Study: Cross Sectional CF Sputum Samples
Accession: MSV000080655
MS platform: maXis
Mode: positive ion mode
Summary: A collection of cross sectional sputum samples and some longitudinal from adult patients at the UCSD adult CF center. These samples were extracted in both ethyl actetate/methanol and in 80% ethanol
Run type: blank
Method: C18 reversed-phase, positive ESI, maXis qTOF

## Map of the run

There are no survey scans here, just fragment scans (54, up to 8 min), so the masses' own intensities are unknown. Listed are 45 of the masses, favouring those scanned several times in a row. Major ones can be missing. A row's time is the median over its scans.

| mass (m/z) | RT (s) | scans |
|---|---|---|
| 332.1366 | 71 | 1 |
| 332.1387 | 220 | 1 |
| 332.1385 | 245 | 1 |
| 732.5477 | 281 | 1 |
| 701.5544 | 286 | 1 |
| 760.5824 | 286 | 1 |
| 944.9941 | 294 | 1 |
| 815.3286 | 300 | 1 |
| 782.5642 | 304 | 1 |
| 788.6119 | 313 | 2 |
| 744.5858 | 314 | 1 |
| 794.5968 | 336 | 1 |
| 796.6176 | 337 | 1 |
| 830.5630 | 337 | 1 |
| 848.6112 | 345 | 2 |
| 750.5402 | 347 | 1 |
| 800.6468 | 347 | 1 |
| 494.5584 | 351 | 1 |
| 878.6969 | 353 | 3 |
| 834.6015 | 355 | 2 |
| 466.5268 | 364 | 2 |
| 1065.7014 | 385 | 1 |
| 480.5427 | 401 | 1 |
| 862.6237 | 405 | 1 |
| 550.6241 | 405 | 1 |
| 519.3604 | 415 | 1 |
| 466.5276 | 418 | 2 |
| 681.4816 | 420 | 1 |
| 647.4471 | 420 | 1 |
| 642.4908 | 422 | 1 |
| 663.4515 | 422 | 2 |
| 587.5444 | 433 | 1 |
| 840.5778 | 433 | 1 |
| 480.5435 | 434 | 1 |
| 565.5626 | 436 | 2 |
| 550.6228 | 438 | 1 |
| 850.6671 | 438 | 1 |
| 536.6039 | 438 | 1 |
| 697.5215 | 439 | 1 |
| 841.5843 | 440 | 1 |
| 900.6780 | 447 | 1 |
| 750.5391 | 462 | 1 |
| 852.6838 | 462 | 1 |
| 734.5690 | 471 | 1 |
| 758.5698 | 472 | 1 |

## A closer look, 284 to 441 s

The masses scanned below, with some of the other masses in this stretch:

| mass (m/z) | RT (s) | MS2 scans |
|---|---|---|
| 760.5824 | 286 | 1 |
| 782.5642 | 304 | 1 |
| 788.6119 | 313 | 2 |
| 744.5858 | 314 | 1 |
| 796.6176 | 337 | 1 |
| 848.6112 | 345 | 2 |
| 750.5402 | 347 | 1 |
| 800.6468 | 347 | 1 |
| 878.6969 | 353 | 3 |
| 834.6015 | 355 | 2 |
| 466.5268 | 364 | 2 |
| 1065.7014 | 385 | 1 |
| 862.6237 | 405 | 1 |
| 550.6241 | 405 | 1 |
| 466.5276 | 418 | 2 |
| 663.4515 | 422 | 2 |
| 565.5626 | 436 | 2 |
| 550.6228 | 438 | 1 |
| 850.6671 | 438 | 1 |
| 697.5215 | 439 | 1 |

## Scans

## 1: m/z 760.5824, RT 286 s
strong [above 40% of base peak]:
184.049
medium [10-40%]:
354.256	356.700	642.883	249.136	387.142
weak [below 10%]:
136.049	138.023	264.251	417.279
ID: Tentatively the lipid PC 34:1 (C42H82NO8P, [M+H]+). This scan alone may not settle the call. Confidence 0.65.
Peaks:
- 249.136 C14H19NO3+•

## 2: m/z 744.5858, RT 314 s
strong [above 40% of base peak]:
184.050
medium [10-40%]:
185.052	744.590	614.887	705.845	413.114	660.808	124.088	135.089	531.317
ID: Tentative formulas, best first: C42H83NO7P+, score 0.09.

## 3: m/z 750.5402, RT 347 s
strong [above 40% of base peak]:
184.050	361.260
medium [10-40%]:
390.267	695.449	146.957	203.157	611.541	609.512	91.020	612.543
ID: Ion formula probably C43H77NO7P+. The call may need more than this one scan.

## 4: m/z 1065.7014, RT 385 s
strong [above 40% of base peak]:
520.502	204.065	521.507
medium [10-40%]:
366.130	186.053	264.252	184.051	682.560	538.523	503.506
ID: Ion formula probably C54H101N2O18+. Confidence 0.61.
Peaks:
- 184.051 C12H8O2+•
- 186.053 C8H10O5+•
- 204.065 C11H10NO3+
- 366.130 C18H22O8+•
- 682.560 C40H76NO7+
Possible structures (probability):
- GA2 d18:1/16:0, CCCCCCCCCCCCCC=CC(O)C(COC1OC(CO)C(OC2OC(CO)C(OC3OC(CO)C(O)C(O)C3NC(C)=O)C(O)C2O)C(O)C1O)NC(=O)CCCCCCCCCCCCCCC as [M+H]+ (20%)
- CCCCCCCCCCCCCC=CC(O)C(COC1OC(CO)C(OC2OC(CO)C(O)C(OC3OC(CO)C(O)C(O)C3NC(C)=O)C2O)C(O)C1O)NC(=O)CCCCCCCCCCCCCCC as [M+H]+ (9%)
- CCCC=CCCCCCCCC(=O)NC(COC1OC(CO)C(OC2OC(CO)C(OC3OC(CO)C(O)C(O)C3O)C(O)C2O)C(O)C1O)C(O)C=CCCC=CCCCCCCCCCCCCCC as [M+NH4]+ (4%)
- GA2 d18:0/16:1, CCCCCCCCCC=CCCCCC(=O)NC(COC1OC(CO)C(OC2OC(CO)C(OC3OC(CO)C(O)C(O)C3NC(C)=O)C(O)C2O)C(O)C1O)C(O)CCCCCCCCCCCCCCC as [M+H]+ (4%)
- GA2 d20:1/14:0, CCCCCCCCCCCCCCCC=CC(O)C(COC1OC(CO)C(OC2OC(CO)C(OC3OC(CO)C(O)C(O)C3NC(C)=O)C(O)C2O)C(O)C1O)NC(=O)CCCCCCCCCCCCC as [M+H]+ (3%)
- something else (60%)

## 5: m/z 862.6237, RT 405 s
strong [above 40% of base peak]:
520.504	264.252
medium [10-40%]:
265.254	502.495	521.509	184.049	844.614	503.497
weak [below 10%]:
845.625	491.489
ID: The ion is C46H88NO13+.

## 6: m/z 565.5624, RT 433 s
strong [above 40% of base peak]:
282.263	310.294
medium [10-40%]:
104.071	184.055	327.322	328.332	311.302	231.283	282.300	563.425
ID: Low-mass fragments fit 104.071 C4H10NO2+.

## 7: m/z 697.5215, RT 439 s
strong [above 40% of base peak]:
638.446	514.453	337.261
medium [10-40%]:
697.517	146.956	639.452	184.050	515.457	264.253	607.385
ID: Losses from the precursor: C3H9N to 638.446.

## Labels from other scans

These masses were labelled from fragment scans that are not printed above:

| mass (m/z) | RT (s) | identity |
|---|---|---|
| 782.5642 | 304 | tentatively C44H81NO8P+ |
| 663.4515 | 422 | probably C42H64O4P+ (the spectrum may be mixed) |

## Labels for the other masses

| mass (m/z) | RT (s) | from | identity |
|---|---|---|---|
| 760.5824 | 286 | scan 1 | tentatively PC 34:1, C42H82NO8P [M+H]+ |
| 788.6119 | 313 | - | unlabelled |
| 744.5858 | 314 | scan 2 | unlabelled |
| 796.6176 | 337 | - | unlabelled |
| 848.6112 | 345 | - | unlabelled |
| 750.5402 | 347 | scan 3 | tentatively C43H77NO7P+ |
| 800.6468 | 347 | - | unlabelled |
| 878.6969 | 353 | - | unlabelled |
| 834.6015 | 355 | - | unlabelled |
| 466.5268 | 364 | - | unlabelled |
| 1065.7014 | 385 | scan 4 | tentatively C54H101N2O18+ |
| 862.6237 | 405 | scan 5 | probably C46H88NO13+ |
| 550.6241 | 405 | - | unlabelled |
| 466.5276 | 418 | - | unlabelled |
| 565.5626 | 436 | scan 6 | unlabelled |
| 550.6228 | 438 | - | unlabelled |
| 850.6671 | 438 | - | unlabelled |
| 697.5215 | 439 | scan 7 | unlabelled |